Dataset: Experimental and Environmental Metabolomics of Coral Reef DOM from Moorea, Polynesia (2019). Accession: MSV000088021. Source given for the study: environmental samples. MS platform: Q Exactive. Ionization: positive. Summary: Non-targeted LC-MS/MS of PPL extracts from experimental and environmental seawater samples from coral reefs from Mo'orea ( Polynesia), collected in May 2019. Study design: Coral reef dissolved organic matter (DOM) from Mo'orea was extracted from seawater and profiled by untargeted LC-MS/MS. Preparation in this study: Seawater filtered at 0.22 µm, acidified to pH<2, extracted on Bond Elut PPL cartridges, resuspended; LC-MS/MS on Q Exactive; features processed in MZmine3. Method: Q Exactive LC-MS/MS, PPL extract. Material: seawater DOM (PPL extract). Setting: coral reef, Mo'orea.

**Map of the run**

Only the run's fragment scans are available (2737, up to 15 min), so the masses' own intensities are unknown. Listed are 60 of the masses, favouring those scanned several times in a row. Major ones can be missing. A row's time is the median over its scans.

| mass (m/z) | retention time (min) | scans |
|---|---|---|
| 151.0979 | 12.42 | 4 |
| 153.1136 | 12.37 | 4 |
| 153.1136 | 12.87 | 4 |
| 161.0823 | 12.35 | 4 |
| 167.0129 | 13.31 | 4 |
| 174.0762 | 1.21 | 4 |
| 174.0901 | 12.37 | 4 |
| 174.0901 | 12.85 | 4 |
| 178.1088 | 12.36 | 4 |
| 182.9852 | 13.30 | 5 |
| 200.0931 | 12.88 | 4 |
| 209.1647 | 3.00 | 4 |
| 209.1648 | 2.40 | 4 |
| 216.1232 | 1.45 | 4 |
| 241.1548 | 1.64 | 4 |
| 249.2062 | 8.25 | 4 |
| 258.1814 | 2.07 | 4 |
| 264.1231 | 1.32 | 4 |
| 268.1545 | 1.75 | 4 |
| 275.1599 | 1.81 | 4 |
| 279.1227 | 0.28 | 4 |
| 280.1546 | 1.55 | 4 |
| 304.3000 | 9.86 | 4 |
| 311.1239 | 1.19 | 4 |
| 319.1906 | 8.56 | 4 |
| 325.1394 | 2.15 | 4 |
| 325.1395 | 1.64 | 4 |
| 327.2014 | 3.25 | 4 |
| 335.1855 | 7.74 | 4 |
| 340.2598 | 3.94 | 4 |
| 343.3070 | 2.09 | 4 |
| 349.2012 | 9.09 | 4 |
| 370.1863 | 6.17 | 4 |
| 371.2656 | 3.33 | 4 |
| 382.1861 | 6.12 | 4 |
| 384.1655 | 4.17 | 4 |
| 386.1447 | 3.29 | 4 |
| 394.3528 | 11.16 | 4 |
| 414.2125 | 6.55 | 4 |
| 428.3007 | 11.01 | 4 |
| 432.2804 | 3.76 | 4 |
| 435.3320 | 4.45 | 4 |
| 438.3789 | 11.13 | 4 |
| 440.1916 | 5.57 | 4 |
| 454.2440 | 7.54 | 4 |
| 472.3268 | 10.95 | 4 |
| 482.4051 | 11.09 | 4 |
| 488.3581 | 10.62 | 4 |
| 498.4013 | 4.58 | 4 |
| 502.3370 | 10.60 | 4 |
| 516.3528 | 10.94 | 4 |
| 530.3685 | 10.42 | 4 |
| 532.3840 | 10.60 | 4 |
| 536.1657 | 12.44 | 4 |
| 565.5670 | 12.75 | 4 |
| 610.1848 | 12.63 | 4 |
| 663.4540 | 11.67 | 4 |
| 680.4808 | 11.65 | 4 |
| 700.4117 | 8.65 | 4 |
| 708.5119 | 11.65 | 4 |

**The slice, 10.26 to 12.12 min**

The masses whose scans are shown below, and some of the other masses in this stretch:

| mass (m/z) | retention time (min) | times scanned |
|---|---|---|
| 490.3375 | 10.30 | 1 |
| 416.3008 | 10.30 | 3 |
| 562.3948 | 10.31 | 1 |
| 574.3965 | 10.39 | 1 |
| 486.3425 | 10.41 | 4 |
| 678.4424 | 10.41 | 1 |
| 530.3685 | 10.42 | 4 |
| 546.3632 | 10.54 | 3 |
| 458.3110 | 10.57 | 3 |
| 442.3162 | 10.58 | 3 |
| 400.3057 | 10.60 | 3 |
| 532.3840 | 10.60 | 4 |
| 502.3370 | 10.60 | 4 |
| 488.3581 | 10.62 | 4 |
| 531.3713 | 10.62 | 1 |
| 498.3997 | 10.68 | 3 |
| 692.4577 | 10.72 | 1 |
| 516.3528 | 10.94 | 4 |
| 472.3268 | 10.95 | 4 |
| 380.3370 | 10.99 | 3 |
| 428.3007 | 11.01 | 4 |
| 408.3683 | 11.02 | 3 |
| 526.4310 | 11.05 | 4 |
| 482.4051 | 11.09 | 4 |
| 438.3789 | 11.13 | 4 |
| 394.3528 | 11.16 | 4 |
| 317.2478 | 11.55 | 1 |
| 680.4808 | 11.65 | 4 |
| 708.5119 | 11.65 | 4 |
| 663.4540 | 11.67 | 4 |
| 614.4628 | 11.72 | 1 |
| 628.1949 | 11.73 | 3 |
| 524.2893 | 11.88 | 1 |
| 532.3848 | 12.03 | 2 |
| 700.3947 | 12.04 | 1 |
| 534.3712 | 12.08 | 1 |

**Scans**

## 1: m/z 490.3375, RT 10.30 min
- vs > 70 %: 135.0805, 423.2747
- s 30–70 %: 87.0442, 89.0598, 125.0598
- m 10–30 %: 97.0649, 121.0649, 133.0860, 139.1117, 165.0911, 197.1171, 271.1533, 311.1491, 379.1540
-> Ion C25H48NO8+, likely [M+NH4]+ of C25H44O8; structure open. Estimated probability 0.95.
Annotated peaks: m/z 87.0442 C4H7O2+; m/z 89.0598 C4H9O2+; m/z 97.0649 C6H9O+; m/z 121.0649 C8H9O+; m/z 125.0598 C7H9O2+; m/z 133.0860 C6H13O3+; m/z 135.0805 C9H11O+; m/z 139.1117 C9H15O+; m/z 165.0911 C10H13O2+; m/z 197.1171 C11H17O3+; m/z 271.1533 C14H23O5+; m/z 423.2747 C24H39O6+

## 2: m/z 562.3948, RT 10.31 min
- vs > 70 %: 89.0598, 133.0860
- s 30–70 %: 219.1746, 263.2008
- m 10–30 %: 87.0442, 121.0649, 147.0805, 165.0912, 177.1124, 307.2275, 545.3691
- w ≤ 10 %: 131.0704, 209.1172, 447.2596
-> Ion C29H56NO9+, likely [M+NH4]+ of C29H52O9; structure open. Estimated probability 0.96.
Annotated peaks: m/z 87.0442 C4H7O2+; m/z 89.0598 C4H9O2+; m/z 121.0649 C8H9O+; m/z 131.0704 C6H11O3+; m/z 133.0860 C6H13O3+; m/z 147.0805 C10H11O+; m/z 165.0912 C10H13O2+; m/z 177.1124 C8H17O4+; m/z 209.1172 C12H17O3+; m/z 219.1746 C15H23O+; m/z 263.2008 C17H27O2+; m/z 307.2275 C19H31O3+; m/z 447.2596 C22H39O9+; m/z 545.3691 C29H53O9+ (loss of NH3)

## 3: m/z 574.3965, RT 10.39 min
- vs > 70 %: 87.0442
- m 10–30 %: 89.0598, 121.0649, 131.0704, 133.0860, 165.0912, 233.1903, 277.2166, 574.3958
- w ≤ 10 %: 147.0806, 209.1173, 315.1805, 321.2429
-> Ion C30H56NO9+, likely [M+NH4]+ of C30H52O9; structure open. Estimated probability 0.96.
Annotated peaks: m/z 87.0442 C4H7O2+; m/z 89.0598 C4H9O2+; m/z 121.0649 C8H9O+; m/z 131.0704 C6H11O3+; m/z 133.0860 C6H13O3+; m/z 147.0806 C10H11O+; m/z 165.0912 C10H13O2+; m/z 209.1173 C12H17O3+; m/z 233.1903 C16H25O+; m/z 277.2166 C18H29O2+; m/z 315.1805 C16H27O6+; m/z 574.3958 precursor
Ranked candidates for C30H52O9 [M+NH4]+: CC(=O)OCCOCCOCCOCCOCCOCCOCCOc1ccc(C(C)(C)CC(C)(C)C)cc1 (in silico) 0.18; CCCCCCCCc1ccc(OCCOCCOCCOCCOCCOCCOCCOC(C)=O)cc1 0.17; CCCCCCCCc1ccc(OCCOCCOCCOCCOCCOCCOCCOCC=O)cc1 0.04; something else 0.61

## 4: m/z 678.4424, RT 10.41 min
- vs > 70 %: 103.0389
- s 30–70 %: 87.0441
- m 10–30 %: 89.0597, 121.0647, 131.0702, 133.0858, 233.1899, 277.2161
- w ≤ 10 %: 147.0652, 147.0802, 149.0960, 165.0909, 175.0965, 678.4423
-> Ion C34H64NO12+, likely [M+NH4]+ of C34H60O12; structure open. Estimated probability 0.99.
Annotated peaks: m/z 87.0441 C4H7O2+; m/z 89.0597 C4H9O2+; m/z 103.0389 C4H7O3+; m/z 121.0647 C8H9O+; m/z 131.0702 C6H11O3+; m/z 133.0858 C6H13O3+; m/z 147.0652 C6H11O4+; m/z 147.0802 C10H11O+; m/z 165.0909 C10H13O2+; m/z 175.0965 C8H15O4+; m/z 233.1899 C16H25O+; m/z 277.2161 C18H29O2+; m/z 678.4423 precursor
Ranked candidates for C34H60O12 [M+NH4]+: CC(C)(C)CC(C)(C)c1ccc(OCCOCCOCCOCCOCCOCCOCCOCCOCCOCC(=O)O)cc1 (in silico) 0.13; CCCCCCCCc1ccc(OCCOCCOCCOCCOCCOCCOCCOCCOCCOCC(=O)O)cc1 0.09; something else 0.78

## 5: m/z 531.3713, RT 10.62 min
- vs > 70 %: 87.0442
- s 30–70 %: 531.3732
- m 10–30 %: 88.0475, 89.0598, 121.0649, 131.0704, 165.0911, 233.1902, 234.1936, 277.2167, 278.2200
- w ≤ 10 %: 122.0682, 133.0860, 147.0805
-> Ion C28H52NO8+, likely [M+NH4]+ of C28H48O8; structure open. What was isolated is the M+1 isotope of that ion. Estimated probability 0.75.

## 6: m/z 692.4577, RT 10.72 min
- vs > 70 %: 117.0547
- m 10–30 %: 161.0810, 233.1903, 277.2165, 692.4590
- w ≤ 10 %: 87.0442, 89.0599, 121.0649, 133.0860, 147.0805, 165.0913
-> Ion C35H66NO12+, likely [M+NH4]+ of C35H62O12; structure open. Estimated probability 0.99.
Annotated peaks: m/z 87.0442 C4H7O2+; m/z 89.0599 C4H9O2+; m/z 117.0547 C5H9O3+; m/z 121.0649 C8H9O+; m/z 133.0860 C6H13O3+; m/z 147.0805 C10H11O+; m/z 161.0810 C7H13O4+; m/z 165.0913 C10H13O2+; m/z 233.1903 C16H25O+; m/z 277.2165 C18H29O2+; m/z 692.4590 precursor
Ranked candidates for C35H62O12 [M+NH4]+: COC(=O)COCCOCCOCCOCCOCCOCCOCCOCCOCCOc1ccc(C(C)(C)CC(C)(C)C)cc1 (in silico) 0.20; CCCCCCCCc1ccc(OCCOCCOCCOCCOCCOCCOCCOCCOCCOCC(=O)OC)cc1 0.06; something else 0.74

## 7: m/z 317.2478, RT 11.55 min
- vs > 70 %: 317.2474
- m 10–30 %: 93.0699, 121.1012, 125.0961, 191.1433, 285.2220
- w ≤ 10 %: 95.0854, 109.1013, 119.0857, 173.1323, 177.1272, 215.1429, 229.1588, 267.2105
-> Composition C21H33O2+; not identified further. Estimated probability 1.00.
Annotated peaks: m/z 93.0699 C7H9+; m/z 95.0854 C7H11+; m/z 109.1013 C8H13+; m/z 119.0857 C9H11+; m/z 121.1012 C9H13+; m/z 125.0961 C8H13O+; m/z 173.1323 C13H17+; m/z 177.1272 C12H17O+; m/z 191.1433 C13H19O+; m/z 215.1429 C15H19O+; m/z 229.1588 C16H21O+ (loss of C5H12O); m/z 267.2105 C20H27+; m/z 285.2220 C20H29O+ (loss of CH4O); m/z 317.2474 precursor

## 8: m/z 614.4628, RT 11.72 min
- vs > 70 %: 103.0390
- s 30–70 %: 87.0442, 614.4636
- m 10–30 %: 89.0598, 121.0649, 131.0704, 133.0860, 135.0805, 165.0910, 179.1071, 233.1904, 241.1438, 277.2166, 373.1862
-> Ion C34H64NO8+, likely [M+NH4]+ of C34H60O8; structure open. Estimated probability 0.98.
Annotated peaks: m/z 87.0442 C4H7O2+; m/z 103.0390 C4H7O3+; m/z 121.0649 C8H9O+; m/z 131.0704 C6H11O3+; m/z 135.0805 C9H11O+; m/z 165.0910 C10H13O2+; m/z 179.1071 C11H15O2+; m/z 233.1904 C16H25O+; m/z 241.1438 C13H21O4+; m/z 277.2166 C18H29O2+; m/z 373.1862 C18H29O8+; m/z 614.4636 precursor

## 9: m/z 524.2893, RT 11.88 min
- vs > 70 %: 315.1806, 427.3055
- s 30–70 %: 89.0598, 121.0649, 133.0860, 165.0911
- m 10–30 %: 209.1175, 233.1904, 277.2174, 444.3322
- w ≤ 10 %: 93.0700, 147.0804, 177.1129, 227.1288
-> Ion C24H46NO9S+, likely [M+NH4]+ of C24H42O9S; structure open. Estimated probability 0.99. Likely class: Benzene and substituted derivatives.
Annotated peaks: m/z 89.0598 C4H9O2+; m/z 93.0700 C7H9+; m/z 121.0649 C8H9O+; m/z 133.0860 C6H13O3+; m/z 147.0804 C10H11O+; m/z 165.0911 C10H13O2+; m/z 177.1129 C8H17O4+; m/z 209.1175 C12H17O3+; m/z 227.1288 C12H19O4+; m/z 233.1904 C16H25O+; m/z 315.1806 C16H27O6+; m/z 427.3055 C24H43O6+ (loss of H3NO3S); m/z 444.3322 C24H46NO6+ (loss of SO3)
Ranked candidates for C24H42O9S [M+NH4]+: CC(C)(C)CC(C)(C)c1ccc(OCCOCCOCCOCCOCCOS(=O)(=O)O)cc1 (in silico) 0.21; something else 0.79

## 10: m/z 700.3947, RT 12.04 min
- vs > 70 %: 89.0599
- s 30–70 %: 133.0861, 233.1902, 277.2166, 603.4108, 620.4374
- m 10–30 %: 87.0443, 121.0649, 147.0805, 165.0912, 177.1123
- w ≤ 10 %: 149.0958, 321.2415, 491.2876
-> Composition C32H62NO13S+; not identified further. Estimated probability 0.93.
Annotated peaks: m/z 87.0443 C4H7O2+; m/z 89.0599 C4H9O2+; m/z 121.0649 C8H9O+; m/z 133.0861 C6H13O3+; m/z 147.0805 C10H11O+; m/z 149.0958 C10H13O+; m/z 165.0912 C10H13O2+; m/z 177.1123 C8H17O4+; m/z 233.1902 C16H25O+; m/z 277.2166 C18H29O2+; m/z 603.4108 C32H59O10+ (loss of H3NO3S); m/z 620.4374 C32H62NO10+ (loss of SO3)

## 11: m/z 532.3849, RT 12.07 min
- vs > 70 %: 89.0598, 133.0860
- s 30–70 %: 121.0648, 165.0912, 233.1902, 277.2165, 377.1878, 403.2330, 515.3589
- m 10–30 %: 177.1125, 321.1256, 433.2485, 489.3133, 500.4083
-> Likely CC(C)(C)CC(C)(C)c1ccc(OCCOCCOCCOCCOCCOCCOCCO)cc1 (C28H50O8, [M+NH4]+). Estimated probability 0.75.
Annotated peaks: m/z 121.0648 C8H9O+; m/z 165.0912 C10H13O2+; m/z 233.1902 C16H25O+ (*CCOc1ccc(C(C)(C)CC(C)(C)C)cc1); m/z 277.2165 C18H29O2+ (*CCOCCOc1ccc(C(C)(C)CC(C)(C)C)cc1); m/z 403.2330 C20H35O8+ (*c1ccc(OCCOCCOCCOCCOCCOCCOCCO)cc1); m/z 515.3589 C28H51O8+ (loss of NH3)
Ranked candidates for C28H50O8 [M+NH4]+: CC(C)(C)CC(C)(C)c1ccc(OCCOCCOCCOCCOCCOCCOCCO)cc1 0.75; something else 0.25

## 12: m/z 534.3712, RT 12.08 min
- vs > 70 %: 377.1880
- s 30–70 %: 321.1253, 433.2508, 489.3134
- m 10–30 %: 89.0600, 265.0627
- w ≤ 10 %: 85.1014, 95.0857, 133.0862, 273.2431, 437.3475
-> Formula only (level 4): C31H52NO4P, [M+H]+.
Annotated peaks: m/z 85.1014 C6H13+; m/z 265.0627 C13H14O4P+; m/z 321.1253 C17H22O4P+; m/z 377.1880 C21H30O4P+; m/z 433.2508 C25H38O4P+; m/z 489.3134 C29H46O4P+ (loss of C2H7N)

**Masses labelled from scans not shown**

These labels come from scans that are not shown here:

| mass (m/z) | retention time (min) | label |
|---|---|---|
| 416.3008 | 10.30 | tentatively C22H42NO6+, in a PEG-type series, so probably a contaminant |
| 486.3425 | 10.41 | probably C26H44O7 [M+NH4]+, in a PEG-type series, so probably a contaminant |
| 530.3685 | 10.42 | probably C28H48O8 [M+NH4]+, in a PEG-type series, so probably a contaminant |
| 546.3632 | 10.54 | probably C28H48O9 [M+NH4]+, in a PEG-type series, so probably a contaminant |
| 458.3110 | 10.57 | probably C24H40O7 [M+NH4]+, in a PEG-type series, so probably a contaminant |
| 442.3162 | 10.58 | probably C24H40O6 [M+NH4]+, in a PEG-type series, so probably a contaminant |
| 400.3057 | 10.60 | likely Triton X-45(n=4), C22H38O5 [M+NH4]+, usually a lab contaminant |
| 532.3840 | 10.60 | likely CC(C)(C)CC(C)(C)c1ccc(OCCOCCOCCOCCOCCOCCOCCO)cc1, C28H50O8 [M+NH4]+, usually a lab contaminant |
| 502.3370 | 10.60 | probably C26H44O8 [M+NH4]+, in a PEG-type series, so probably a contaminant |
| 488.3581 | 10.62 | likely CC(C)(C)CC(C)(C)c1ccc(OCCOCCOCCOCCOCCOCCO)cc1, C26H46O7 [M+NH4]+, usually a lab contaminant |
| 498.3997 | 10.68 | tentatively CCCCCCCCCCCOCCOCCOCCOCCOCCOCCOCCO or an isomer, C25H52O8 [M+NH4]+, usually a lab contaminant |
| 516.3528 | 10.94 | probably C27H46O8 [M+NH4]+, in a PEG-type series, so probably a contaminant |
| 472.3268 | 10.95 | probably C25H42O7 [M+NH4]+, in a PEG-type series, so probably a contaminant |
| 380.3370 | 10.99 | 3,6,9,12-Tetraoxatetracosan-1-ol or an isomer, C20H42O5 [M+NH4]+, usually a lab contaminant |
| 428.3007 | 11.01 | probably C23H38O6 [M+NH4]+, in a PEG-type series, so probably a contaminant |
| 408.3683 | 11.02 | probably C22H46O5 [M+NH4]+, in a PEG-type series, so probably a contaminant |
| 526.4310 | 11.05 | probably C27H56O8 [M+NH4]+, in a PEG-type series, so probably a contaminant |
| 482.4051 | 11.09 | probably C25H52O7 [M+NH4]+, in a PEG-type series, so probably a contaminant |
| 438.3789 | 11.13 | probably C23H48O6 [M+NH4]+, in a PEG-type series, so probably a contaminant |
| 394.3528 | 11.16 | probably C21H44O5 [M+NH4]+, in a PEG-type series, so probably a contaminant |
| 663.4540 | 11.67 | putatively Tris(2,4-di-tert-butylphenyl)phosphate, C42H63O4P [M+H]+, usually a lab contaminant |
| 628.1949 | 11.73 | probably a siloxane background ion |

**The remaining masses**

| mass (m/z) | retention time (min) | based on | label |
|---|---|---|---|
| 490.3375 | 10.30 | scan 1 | probably C25H44O8 [M+NH4]+ |
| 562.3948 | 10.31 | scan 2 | probably C29H52O9 [M+NH4]+, in a PEG-type series, so probably a contaminant |
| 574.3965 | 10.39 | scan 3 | probably C30H52O9 [M+NH4]+, in a PEG-type series, so probably a contaminant |
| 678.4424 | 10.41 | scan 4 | probably C34H60O12 [M+NH4]+, in a PEG-type series, so probably a contaminant |
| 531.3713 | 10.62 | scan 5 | perhaps an isotope peak of C28H52NO8+ |
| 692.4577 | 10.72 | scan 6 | probably C35H62O12 [M+NH4]+, in a PEG-type series, so probably a contaminant |
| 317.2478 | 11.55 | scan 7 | C21H33O2+ |
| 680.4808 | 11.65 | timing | probably [M+NH4]+ of the molecule that gives 663.4540 (putatively Tris(2,4-di-tert-butylphenyl)phosphate), usually a lab contaminant |
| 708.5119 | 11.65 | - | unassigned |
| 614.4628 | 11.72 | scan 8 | probably C34H60O8 [M+NH4]+ |
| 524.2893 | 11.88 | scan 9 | probably C24H42O9S [M+NH4]+, in a PEG-type series, so probably a contaminant |
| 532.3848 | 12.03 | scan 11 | likely CC(C)(C)CC(C)(C)c1ccc(OCCOCCOCCOCCOCCOCCOCCO)cc1, C28H50O8 [M+NH4]+, usually a lab contaminant |
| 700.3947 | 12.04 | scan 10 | C32H62NO13S+, in a PEG-type series, so probably a contaminant |
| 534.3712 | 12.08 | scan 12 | probably C31H52NO4P [M+H]+ |

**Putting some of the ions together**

- At 11.67 min, 2 masses probably come from one molecule, putatively Tris(2,4-di-tert-butylphenyl)phosphate (C42H63O4P), usually a lab contaminant: 663.4540 [M+H]+ and 680.4808 [M+NH4]+.